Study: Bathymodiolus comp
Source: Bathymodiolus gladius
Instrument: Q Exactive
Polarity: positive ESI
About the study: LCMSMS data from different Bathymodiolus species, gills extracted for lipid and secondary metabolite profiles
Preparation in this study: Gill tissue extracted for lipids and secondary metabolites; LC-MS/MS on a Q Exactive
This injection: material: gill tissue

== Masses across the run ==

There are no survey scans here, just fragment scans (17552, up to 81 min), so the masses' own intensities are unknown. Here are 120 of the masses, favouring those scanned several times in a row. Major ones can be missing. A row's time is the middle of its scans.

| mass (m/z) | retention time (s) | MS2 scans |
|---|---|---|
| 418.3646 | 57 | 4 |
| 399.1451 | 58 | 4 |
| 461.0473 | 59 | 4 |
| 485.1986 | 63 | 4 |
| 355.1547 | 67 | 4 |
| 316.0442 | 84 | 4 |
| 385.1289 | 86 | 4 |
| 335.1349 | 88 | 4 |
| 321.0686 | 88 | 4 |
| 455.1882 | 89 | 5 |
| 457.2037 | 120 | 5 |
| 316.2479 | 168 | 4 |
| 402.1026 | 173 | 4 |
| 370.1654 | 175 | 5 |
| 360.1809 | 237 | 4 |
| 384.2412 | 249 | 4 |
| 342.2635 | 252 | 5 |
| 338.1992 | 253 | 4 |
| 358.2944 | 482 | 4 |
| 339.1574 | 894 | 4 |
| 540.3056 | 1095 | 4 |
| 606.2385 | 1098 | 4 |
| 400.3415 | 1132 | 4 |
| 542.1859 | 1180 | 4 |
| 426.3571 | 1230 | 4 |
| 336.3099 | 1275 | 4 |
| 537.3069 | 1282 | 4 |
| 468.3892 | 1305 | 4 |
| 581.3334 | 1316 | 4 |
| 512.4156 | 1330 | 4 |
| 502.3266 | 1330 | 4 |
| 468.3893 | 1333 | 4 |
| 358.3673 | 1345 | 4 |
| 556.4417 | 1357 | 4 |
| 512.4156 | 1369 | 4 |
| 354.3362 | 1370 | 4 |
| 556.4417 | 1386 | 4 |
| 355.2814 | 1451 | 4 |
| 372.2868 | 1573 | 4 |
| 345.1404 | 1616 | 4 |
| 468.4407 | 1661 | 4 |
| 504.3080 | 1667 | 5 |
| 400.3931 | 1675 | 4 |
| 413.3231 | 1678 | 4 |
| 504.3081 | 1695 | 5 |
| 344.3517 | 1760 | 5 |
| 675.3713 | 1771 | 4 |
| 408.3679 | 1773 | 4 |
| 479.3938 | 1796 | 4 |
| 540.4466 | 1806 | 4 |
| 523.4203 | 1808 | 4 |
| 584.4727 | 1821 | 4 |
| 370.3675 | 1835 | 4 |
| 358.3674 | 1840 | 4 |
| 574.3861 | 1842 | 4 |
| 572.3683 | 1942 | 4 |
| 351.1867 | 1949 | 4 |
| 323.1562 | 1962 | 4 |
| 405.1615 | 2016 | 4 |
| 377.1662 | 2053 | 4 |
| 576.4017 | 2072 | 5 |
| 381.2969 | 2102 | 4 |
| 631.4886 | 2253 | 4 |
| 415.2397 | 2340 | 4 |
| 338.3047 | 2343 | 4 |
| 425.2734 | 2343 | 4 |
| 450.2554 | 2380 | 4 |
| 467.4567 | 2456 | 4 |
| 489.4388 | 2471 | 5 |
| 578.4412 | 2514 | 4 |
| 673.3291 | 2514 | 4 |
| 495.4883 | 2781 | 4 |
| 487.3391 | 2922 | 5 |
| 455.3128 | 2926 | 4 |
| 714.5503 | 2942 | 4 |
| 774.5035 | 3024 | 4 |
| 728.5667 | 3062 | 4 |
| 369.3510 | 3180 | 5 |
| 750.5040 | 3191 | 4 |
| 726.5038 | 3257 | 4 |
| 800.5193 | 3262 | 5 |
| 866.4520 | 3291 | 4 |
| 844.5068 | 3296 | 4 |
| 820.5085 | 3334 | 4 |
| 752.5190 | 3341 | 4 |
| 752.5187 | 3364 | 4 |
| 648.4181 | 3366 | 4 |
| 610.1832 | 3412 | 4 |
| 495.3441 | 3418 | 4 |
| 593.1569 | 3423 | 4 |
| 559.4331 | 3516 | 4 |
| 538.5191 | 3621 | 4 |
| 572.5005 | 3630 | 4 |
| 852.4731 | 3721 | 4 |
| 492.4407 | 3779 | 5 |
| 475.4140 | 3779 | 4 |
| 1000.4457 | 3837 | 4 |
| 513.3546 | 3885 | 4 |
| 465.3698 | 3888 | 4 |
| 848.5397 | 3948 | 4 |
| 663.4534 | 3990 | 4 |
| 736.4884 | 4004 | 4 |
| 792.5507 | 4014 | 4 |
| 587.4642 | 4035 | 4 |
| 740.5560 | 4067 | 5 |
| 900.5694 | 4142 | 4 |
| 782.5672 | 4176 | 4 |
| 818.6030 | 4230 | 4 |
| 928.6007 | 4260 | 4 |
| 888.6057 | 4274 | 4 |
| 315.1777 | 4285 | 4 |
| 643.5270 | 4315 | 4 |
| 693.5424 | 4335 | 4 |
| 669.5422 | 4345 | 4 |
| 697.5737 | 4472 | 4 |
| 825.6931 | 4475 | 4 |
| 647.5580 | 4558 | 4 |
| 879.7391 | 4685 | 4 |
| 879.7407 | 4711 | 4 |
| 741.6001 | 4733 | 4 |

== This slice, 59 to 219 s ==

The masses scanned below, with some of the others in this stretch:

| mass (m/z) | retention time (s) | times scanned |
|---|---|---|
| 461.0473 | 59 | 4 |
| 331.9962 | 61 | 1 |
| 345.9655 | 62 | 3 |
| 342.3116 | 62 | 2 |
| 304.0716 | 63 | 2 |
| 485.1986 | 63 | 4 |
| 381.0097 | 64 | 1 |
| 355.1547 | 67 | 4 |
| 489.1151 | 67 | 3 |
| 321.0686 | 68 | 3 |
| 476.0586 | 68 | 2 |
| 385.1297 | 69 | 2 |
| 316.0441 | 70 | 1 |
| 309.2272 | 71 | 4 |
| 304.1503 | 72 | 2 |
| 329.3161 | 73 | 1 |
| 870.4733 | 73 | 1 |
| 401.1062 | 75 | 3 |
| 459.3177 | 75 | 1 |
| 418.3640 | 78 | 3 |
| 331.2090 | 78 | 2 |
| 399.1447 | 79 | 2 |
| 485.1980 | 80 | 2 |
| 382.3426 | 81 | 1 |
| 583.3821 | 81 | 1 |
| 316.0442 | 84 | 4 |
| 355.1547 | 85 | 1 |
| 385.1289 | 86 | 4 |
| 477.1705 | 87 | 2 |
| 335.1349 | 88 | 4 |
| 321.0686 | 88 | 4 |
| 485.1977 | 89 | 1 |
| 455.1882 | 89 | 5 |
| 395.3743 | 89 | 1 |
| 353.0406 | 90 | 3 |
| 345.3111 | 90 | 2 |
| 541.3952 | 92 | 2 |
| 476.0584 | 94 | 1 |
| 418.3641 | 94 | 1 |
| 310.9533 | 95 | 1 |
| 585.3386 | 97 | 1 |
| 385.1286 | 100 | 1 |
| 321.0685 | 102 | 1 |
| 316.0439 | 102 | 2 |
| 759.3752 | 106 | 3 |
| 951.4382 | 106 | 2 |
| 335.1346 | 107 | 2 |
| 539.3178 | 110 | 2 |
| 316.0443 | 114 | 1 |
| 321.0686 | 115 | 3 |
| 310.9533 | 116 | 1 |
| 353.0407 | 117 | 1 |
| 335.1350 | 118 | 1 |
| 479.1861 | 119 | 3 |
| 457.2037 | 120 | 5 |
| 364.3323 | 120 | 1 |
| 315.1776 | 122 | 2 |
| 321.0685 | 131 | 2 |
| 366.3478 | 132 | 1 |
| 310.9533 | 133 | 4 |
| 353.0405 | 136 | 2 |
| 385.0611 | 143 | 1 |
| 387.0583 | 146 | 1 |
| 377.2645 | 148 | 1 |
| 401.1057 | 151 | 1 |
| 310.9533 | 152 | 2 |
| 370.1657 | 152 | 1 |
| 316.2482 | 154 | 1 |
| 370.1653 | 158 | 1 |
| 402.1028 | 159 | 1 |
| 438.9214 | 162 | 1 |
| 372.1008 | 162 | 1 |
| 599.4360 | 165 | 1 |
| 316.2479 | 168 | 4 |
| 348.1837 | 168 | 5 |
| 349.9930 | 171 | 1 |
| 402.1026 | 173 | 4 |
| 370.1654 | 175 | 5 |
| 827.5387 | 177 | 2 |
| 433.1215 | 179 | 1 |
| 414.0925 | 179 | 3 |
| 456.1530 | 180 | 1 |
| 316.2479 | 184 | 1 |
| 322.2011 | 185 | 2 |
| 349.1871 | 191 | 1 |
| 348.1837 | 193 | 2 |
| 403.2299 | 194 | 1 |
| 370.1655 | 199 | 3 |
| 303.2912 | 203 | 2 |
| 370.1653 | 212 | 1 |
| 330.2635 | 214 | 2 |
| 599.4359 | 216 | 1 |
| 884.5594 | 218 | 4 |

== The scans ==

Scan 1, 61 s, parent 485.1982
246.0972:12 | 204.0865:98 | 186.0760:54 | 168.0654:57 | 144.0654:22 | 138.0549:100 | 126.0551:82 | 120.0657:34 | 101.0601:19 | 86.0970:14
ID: Fragments with one fitting formula: 138.0549 C7H8NO2+, 126.0551 C6H8NO2+, 120.0657 C4H10NO3+, 101.0601 C5H9O2+, 86.0970 C5H12N+.

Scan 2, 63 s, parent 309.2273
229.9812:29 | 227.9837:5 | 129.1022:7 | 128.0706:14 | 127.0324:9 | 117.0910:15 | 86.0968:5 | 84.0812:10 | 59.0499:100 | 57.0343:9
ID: Likely formula C15H32O6 ([M+H]+, ion C15H33O6+). Class: Organooxygen compounds.
Peak formulas, by exact mass:
- 57.0343 C3H5O+
- 59.0499 C3H7O+
- 117.0910 C6H13O2+ loss of C9H20O4

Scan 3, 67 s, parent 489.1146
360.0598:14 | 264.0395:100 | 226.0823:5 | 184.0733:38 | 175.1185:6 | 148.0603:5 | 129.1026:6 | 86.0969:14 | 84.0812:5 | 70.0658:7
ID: Formula C14H26N4O11P2, ion [M+H]+. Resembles Citicoline (C[N+](C)(C)CCOP(=O)([O-])OP(=O)(O)OCC1OC(n2ccc(N)nc2=O)C(O)C1O) but not peak for peak; possibly an isomer. Compound class: Nucleosides, nucleotides, and analogues > Pyrimidine nucleotides.
Peak formulas, by exact mass:
- 86.0969 C5H12N+
- 184.0733 C5H15NO4P+
- 226.0823 C9H12N3O4+
- 360.0598 C12H15N3O8P+

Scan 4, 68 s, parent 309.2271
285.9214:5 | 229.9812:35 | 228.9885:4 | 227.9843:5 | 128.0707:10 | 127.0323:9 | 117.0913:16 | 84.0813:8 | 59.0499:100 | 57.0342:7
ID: Likely formula C15H32O6 ([M+H]+, ion C15H33O6+). Class: Organooxygen compounds.
Peak formulas, by exact mass:
- 57.0342 C3H5O+
- 59.0499 C3H7O+
- 117.0913 C6H13O2+ loss of C9H20O4

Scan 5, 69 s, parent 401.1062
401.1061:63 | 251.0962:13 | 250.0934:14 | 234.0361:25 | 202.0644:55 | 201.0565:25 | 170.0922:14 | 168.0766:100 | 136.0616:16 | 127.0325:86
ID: Likely formula C14H20N6O4S2 ([M+H]+, ion C14H21N6O4S2+). Class: Carboxylic acids and derivatives.
Ranked candidates for C14H20N6O4S2 [M+H]+:
- ovothiol A disulfide, Cn1cnc(SSc2ncn(C)c2CC(N)C(=O)O)c1CC(N)C(=O)O: 0.44
- Cn1cnc(CC(N)C(=O)O)c1SSc1c(CC(N)C(=O)O)ncn1C: 0.14
- other: 0.42
Peak formulas, by exact mass:
- 127.0325 C5H7N2S+
- 168.0766 C7H10N3O2+
- 170.0922 C7H12N3O2+
- 202.0644 C7H12N3O2S+ loss of C7H9N3O2S
- 251.0962 C11H15N4OS+ loss of C3H6N2O3S
- 401.1061 C14H21N6O4S2+ (precursor)

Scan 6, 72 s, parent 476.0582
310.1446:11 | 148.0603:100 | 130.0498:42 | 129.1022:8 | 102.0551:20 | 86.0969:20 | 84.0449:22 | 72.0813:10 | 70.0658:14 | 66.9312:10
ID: Candidate ion formulas, none certain: C20H18N3O7S2+ 0.13. Fragments with one fitting formula: 130.0498 C5H8NO3+, 129.1022 C6H13N2O+, 102.0551 C4H8NO2+, 86.0969 C5H12N+, 84.0449 C4H6NO+, 72.0813 C4H10N+, 70.0658 C4H8N+.

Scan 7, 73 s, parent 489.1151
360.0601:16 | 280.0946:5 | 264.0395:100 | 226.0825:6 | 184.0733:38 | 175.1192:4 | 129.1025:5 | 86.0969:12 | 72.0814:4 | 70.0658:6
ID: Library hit: Citicoline; C14H26N4O11P2; [M+H]+; C[N+](C)(C)CCOP(=O)([O-])OP(=O)(O)OCC1OC(n2ccc(N)nc2=O)C(O)C1O. No standard was run, so an isomer is possible. Class: Nucleosides, nucleotides, and analogues / Pyrimidine nucleotides.
Peak formulas, by exact mass:
- 86.0969 C5H12N+
- 184.0733 C5H15NO4P+ phosphocholine head group
- 226.0825 C9H12N3O4+
- 280.0946 C10H19NO6P+
- 360.0601 C12H15N3O8P+

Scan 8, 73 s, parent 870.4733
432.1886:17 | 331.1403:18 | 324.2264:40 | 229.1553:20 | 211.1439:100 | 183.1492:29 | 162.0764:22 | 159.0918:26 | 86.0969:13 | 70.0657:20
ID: Fragments with one fitting formula: 162.0764 C6H12NO4+, 159.0918 C10H11N2+, 86.0969 C5H12N+, 70.0657 C4H8N+.

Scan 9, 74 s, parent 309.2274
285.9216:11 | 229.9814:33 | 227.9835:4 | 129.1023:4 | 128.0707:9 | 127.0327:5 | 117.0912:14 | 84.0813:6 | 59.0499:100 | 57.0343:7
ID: Likely formula C15H32O6 ([M+H]+, ion C15H33O6+). Class: Organooxygen compounds.
Peak formulas, by exact mass:
- 57.0343 C3H5O+
- 59.0499 C3H7O+
- 117.0912 C6H13O2+ loss of C9H20O4

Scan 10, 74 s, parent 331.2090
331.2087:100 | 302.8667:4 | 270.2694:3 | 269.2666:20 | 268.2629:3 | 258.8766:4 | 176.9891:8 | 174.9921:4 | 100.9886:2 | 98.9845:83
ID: Likely formula C15H32O6 ([M+Na]+, ion C15H32NaO6+). Class: Organooxygen compounds. This ion alone may not settle the call.

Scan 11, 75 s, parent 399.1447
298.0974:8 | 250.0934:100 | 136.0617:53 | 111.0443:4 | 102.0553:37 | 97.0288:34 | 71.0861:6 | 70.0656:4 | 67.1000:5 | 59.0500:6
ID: [M+H]+, C15H22N6O5S, C[S+](CCC(N)C(=O)[O-])CC1OC(n2cnc3c(N)ncnc32)C(O)C1O, S-adenosyl-L-methionine [level 2]. Compound class: Nucleosides, nucleotides, and analogues > 5-deoxyribonucleosides.
Peak formulas, by exact mass:
- 71.0861 C5H11+
- 97.0288 C5H5O2+
- 102.0553 C4H8NO2+
- 111.0443 C6H7O2+
- 250.0934 C10H12N5O3+ loss of C5H11NO2S
- 298.0974 C11H16N5O3S+ loss of C4H7NO2

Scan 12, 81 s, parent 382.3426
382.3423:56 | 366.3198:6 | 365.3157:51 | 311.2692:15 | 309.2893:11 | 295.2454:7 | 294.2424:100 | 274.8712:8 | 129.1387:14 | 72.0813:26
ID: Likely formula C22H43N3O2 ([M+H]+, ion C22H44N3O2+).

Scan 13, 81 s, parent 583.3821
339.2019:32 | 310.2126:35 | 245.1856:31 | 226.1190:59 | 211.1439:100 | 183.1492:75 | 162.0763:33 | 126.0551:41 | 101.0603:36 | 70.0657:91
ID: Fragments with one fitting formula: 162.0763 C6H12NO4+, 126.0551 C6H8NO2+, 101.0603 C5H9O2+, 70.0657 C4H8N+.

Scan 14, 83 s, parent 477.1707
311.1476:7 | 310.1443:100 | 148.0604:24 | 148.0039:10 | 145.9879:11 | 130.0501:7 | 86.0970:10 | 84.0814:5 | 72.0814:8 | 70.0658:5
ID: Fragments with one fitting formula: 130.0501 C5H8NO3+, 86.0970 C5H12N+, 72.0814 C4H10N+, 70.0658 C4H8N+.

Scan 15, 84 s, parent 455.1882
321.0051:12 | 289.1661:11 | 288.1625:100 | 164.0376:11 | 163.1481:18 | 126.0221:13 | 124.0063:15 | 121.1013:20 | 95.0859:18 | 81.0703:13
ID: Fragments with one fitting formula: 163.1481 C12H19+, 121.1013 C9H13+, 95.0859 C7H11+, 81.0703 C6H9+.

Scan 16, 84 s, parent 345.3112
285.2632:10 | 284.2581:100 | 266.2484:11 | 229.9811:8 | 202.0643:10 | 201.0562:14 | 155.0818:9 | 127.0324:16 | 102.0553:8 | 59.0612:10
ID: Ion formula probably C19H41N2O3+. This scan alone may not settle the call.

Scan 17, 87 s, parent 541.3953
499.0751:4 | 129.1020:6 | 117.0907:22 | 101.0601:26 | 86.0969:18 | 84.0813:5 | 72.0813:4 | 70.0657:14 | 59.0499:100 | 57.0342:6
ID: Fragments with one fitting formula: 101.0601 C5H9O2+, 86.0969 C5H12N+, 70.0657 C4H8N+.

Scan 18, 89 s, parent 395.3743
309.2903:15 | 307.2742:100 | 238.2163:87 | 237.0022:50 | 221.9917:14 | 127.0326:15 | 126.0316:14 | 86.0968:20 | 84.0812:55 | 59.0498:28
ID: Candidate ion formulas, none certain: C23H47N4O+ 0.20. Fragments with one fitting formula: 86.0968 C5H12N+, 84.0812 C5H10N+, 59.0498 C3H7O+.

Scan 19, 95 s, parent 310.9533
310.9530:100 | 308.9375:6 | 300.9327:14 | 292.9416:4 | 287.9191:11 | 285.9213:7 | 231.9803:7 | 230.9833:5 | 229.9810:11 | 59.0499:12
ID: No confident match or formula.

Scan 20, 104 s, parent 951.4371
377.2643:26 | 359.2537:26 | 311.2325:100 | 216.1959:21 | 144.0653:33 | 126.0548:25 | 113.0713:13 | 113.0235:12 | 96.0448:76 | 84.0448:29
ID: Fragments with one fitting formula: 126.0548 C6H8NO2+, 113.0713 C5H9N2O+, 113.0235 C5H5O3+, 96.0448 C5H6NO+, 84.0448 C4H6NO+.

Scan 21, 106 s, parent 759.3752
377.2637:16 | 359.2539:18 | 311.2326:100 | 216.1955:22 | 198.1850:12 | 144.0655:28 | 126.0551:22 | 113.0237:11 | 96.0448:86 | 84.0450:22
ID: Fragments with one fitting formula: 144.0655 C6H10NO3+, 126.0551 C6H8NO2+, 113.0237 C5H5O3+, 96.0448 C5H6NO+, 84.0450 C4H6NO+.

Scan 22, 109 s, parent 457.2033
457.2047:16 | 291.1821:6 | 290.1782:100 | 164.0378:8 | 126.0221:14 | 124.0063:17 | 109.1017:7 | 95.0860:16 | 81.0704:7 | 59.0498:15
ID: Fragments with one fitting formula: 109.1017 C8H13+, 95.0860 C7H11+, 81.0704 C6H9+, 59.0498 C3H7O+.

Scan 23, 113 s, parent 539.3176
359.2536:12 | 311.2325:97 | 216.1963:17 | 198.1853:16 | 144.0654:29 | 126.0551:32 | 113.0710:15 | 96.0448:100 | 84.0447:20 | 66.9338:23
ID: Fragments with one fitting formula: 126.0551 C6H8NO2+, 113.0710 C5H9N2O+, 96.0448 C5H6NO+, 84.0447 C4H6NO+.

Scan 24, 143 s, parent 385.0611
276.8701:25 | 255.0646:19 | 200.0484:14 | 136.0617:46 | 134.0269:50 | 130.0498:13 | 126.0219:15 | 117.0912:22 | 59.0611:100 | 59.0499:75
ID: Fragments with one fitting formula: 136.0617 C5H6N5+, 130.0498 C5H8NO3+, 117.0912 C6H13O2+.

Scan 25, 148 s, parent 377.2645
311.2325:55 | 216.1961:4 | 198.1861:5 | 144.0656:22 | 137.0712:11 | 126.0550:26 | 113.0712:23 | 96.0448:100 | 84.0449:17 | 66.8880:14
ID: Likely formula C18H36N2O6 ([M+H]+, ion C18H37N2O6+).
Peak formulas, by exact mass:
- 84.0449 C4H6NO+
- 96.0448 C5H6NO+
- 113.0712 C5H9N2O+
- 126.0550 C6H8NO2+
- 137.0712 C7H9N2O+
- 144.0656 C6H10NO3+
- 198.1861 C12H24NO+ loss of C6H13NO5
- 216.1961 C12H26NO2+ loss of C6H11NO4

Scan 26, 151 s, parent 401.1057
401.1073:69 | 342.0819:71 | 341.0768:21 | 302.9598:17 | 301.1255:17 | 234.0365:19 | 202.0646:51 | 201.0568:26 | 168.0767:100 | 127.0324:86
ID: Likely formula C14H20N6O4S2 ([M+H]+, ion C14H21N6O4S2+).
Ranked candidates for C14H20N6O4S2 [M+H]+:
- ovothiol A disulfide, Cn1cnc(SSc2ncn(C)c2CC(N)C(=O)O)c1CC(N)C(=O)O: 0.34
- Cn1cnc(CC(N)C(=O)O)c1SSc1c(CC(N)C(=O)O)ncn1C: 0.19
- other: 0.47
Peak formulas, by exact mass:
- 127.0324 C5H7N2S+
- 168.0767 C7H10N3O2+
- 202.0646 C7H12N3O2S+ loss of C7H9N3O2S
- 234.0365 C7H12N3O2S2+ loss of C7H9N3O2
- 342.0819 C13H18N4O3S2+•
- 401.1073 C14H21N6O4S2+ (precursor)

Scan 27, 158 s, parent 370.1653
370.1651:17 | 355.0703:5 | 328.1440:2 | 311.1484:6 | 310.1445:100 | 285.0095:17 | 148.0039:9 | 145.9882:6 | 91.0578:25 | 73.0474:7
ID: Precursor loses C2H4O2 to 310.1445.

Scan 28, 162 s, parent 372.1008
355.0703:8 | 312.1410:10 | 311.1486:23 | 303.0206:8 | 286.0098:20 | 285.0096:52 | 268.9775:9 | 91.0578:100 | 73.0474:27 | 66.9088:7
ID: Candidate ion formulas, none certain: C18H18N3O4S+ 0.43.

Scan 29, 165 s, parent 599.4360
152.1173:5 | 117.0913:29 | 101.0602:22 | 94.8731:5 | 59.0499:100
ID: Likely PPG (10), CC(O)COC(C)COC(C)COC(C)COC(C)COC(C)COC(C)COC(C)COC(C)COC(C)CO or a close isomer (C30H62O11, [M+H]+). Class: Organooxygen compounds.
Ranked candidates for C30H62O11 [M+H]+:
- PPG (10), CC(O)COC(C)COC(C)COC(C)COC(C)COC(C)COC(C)COC(C)COC(C)COC(C)CO: 0.23
- other: 0.77
Peak formulas, by exact mass:
- 59.0499 C3H7O+
- 101.0602 C5H9O2+
- 117.0913 C6H13O2+

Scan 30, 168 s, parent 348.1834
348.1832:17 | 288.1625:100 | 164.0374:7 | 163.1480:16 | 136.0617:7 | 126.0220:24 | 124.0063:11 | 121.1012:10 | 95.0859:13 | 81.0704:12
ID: Precursor loses C2H4O2 to 288.1625. Fragments with one fitting formula: 163.1480 C12H19+, 136.0617 C5H6N5+, 121.1012 C9H13+, 95.0859 C7H11+, 81.0704 C6H9+.

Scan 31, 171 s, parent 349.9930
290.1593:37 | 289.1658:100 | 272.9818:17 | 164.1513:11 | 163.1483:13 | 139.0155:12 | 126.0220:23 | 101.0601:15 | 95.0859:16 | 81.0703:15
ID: Composition C9H18Cl3NaO4P+; not identified further. What was isolated is the M+1 isotope of that ion.

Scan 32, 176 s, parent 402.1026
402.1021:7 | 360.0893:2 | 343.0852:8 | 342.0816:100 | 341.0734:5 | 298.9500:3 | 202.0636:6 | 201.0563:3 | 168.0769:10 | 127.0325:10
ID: Precursor loses C2H4O2 to 342.0816. Fragments with one fitting formula: 168.0769 C7H10N3O2+.

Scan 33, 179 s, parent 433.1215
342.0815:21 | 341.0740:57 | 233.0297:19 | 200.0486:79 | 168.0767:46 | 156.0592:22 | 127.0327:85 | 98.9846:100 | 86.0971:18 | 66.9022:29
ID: Fragments with one fitting formula: 168.0767 C7H10N3O2+, 86.0971 C5H12N+.

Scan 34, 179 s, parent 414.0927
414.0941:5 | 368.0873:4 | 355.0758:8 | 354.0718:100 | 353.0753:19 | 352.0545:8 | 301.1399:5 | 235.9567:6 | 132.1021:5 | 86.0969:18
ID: Precursor loses C2H4O2 to 354.0718. Fragments with one fitting formula: 86.0969 C5H12N+.

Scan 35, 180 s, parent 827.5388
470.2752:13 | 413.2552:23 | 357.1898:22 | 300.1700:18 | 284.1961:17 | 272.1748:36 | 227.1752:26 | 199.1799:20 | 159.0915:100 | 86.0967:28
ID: Fragments with one fitting formula: 86.0967 C5H12N+.

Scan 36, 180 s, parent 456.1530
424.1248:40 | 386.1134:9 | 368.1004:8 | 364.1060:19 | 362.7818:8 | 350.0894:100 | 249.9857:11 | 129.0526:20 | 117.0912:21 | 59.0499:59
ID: Fragments with one fitting formula: 117.0912 C6H13O2+, 59.0499 C3H7O+.

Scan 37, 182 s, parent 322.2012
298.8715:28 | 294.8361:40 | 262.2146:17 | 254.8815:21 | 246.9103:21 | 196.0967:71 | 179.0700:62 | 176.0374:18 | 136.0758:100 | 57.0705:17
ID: Tentatively methyl (2S)-3-(4-hydroxyphenyl)-2-(octanoylamino)propanoate, CCCCCCCC(=O)NC(Cc1ccc(O)cc1)C(=O)OC or a related isomer (C18H27NO4, [M+H]+). Class: Carboxylic acids and derivatives.
Ranked candidates for C18H27NO4 [M+H]+:
- methyl (2S)-3-(4-hydroxyphenyl)-2-(octanoylamino)propanoate, CCCCCCCC(=O)NC(Cc1ccc(O)cc1)C(=O)OC: 0.41
- other: 0.59
Peak formulas, by exact mass:
- 57.0705 C4H9+
- 136.0758 C8H10NO+ loss of C10H18O3
- 179.0700 C10H11O3+ loss of C8H17NO
- 196.0967 C10H14NO3+ loss of C8H14O

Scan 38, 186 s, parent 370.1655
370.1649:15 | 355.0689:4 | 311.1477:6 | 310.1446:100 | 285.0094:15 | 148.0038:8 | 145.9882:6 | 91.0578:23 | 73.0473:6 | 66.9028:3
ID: Candidate ion formulas, none certain: C21H24NO5+ 0.15. Precursor loses C2H4O2 to 310.1446.

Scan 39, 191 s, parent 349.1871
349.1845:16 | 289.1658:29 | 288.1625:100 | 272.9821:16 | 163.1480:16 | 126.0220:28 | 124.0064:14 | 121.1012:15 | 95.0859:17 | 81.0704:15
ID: Fragments with one fitting formula: 121.1012 C9H13+, 95.0859 C7H11+, 81.0704 C6H9+.

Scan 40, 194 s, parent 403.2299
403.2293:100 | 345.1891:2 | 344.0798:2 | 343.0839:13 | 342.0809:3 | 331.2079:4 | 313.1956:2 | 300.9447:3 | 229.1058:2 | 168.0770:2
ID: Fragments with one fitting formula: 168.0770 C7H10N3O2+.

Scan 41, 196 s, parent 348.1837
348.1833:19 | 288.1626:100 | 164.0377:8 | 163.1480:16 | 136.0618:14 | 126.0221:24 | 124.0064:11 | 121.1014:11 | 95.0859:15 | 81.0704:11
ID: Precursor loses C2H4O2 to 288.1626. Fragments with one fitting formula: 163.1480 C12H19+, 136.0618 C5H6N5+, 121.1014 C9H13+, 95.0859 C7H11+, 81.0704 C6H9+.

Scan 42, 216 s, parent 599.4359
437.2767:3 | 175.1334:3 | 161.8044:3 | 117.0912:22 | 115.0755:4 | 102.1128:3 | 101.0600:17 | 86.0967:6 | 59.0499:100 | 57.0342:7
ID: Tentatively CC(O)COC(C)COC(C)COC(C)COC(C)COCC(C)OCC(C)OCC(C)OCC(C)OCC(C)O or a related isomer (C30H62O11, [M+H]+). Class: Organooxygen compounds.
Peak formulas, by exact mass:
- 57.0342 C3H5O+
- 59.0499 C3H7O+
- 101.0600 C5H9O2+
- 117.0912 C6H13O2+

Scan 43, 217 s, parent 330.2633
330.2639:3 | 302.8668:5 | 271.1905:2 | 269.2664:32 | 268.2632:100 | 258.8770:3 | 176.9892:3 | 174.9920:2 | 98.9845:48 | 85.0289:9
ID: Composition C18H36NO4+; not identified further.

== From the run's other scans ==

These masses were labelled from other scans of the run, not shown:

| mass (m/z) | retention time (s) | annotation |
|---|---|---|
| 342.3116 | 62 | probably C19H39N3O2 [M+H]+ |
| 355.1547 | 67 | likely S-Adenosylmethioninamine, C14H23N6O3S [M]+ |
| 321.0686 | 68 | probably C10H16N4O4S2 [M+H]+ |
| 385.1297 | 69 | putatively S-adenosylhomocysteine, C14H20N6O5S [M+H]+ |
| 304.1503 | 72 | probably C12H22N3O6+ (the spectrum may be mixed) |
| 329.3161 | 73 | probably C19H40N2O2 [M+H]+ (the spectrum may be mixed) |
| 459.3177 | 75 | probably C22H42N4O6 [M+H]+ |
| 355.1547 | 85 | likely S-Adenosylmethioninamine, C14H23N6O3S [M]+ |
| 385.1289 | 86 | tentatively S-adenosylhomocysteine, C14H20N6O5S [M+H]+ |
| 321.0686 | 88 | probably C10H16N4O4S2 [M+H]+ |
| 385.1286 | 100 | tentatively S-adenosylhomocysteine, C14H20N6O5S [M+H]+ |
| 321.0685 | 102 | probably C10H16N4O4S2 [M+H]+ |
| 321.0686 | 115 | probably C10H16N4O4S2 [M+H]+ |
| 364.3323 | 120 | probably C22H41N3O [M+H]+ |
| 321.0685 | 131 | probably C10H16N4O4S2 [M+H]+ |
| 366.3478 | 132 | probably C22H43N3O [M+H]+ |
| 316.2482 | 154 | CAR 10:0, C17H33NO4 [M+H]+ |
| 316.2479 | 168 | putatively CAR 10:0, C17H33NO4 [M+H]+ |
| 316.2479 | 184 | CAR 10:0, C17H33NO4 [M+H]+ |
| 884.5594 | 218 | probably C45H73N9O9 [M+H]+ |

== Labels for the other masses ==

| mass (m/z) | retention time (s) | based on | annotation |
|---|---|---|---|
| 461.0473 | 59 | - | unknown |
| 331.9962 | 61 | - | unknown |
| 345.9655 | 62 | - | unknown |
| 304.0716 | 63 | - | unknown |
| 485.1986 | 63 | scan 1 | unknown |
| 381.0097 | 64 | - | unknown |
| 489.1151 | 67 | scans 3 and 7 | putatively Citicoline, C14H26N4O11P2 [M+H]+ |
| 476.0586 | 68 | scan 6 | unknown |
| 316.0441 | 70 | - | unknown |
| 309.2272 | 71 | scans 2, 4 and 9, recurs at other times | probably C15H32O6 [M+H]+ (perhaps background, or a peak's tail) |
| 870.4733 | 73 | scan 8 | unknown |
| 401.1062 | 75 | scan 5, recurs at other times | probably C14H20N6O4S2 [M+H]+ (perhaps background, or a peak's tail) |
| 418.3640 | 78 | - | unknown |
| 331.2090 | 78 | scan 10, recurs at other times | probably C15H32O6 [M+Na]+ (perhaps background, or a peak's tail) |
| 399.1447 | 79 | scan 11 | putatively S-adenosyl-L-methionine, C15H22N6O5S [M+H]+ |
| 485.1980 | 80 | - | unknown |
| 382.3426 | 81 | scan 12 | probably C22H43N3O2 [M+H]+ |
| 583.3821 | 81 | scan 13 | unknown |
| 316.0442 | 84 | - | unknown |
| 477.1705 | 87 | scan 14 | unknown |
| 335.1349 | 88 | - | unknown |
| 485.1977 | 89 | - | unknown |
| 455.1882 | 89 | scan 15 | unknown |
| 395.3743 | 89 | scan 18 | unknown |
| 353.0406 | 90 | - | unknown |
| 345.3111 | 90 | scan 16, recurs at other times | tentatively C19H41N2O3+ (perhaps background, or a peak's tail) |
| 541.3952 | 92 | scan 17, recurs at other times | unknown (perhaps background, or a peak's tail) |
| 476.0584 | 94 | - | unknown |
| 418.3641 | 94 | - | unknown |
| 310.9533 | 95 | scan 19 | unknown |
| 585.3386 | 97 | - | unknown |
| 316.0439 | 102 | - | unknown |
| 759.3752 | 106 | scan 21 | unknown |
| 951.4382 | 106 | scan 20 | unknown |
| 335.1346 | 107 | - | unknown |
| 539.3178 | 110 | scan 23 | unknown |
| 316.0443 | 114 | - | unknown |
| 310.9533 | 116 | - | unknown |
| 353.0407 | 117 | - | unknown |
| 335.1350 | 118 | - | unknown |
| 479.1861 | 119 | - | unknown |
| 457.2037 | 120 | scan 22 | unknown |
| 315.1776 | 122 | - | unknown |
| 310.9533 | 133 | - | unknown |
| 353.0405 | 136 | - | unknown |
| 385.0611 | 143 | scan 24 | unknown |
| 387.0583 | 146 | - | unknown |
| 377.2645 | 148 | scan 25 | probably C18H36N2O6 [M+H]+ |
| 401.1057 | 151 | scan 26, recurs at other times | probably C14H20N6O4S2 [M+H]+ (perhaps background, or a peak's tail) |
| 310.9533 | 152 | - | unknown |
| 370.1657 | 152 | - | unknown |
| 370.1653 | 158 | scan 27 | unknown |
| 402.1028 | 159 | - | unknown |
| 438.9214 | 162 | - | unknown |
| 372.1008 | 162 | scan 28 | unknown |
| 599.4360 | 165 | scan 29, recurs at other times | likely PPG (10) or an isomer, C30H62O11 [M+H]+, usually a lab contaminant (perhaps background, or a peak's tail) |
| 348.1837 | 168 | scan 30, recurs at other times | unknown (perhaps background, or a peak's tail) |
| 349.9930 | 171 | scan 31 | perhaps an isotope peak of C9H18Cl3NaO4P+ |
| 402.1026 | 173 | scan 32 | unknown |
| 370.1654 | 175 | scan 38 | unknown |
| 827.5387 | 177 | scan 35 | unknown |
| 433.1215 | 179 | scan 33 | unknown |
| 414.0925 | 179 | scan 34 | unknown |
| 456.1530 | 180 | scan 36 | unknown |
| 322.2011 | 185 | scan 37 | tentatively methyl (2S)-3-(4-hydroxyphenyl)-2-(octanoylamino)propanoate or an isomer, C18H27NO4 [M+H]+ |
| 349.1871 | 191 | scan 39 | unknown |
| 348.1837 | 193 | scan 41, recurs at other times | unknown (perhaps background, or a peak's tail) |
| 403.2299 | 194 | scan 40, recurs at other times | unknown (perhaps background, or a peak's tail) |
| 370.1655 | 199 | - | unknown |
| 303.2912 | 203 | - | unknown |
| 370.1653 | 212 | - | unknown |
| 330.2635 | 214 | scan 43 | probably C18H36NO4+ |
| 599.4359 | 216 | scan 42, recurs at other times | tentatively CC(O)COC(C)COC(C)COC(C)COC(C)COCC(C)OCC(C)OCC(C)OCC(C)OCC(C)O or an isomer, C30H62O11 [M+H]+, usually a lab contaminant (perhaps background, or a peak's tail) |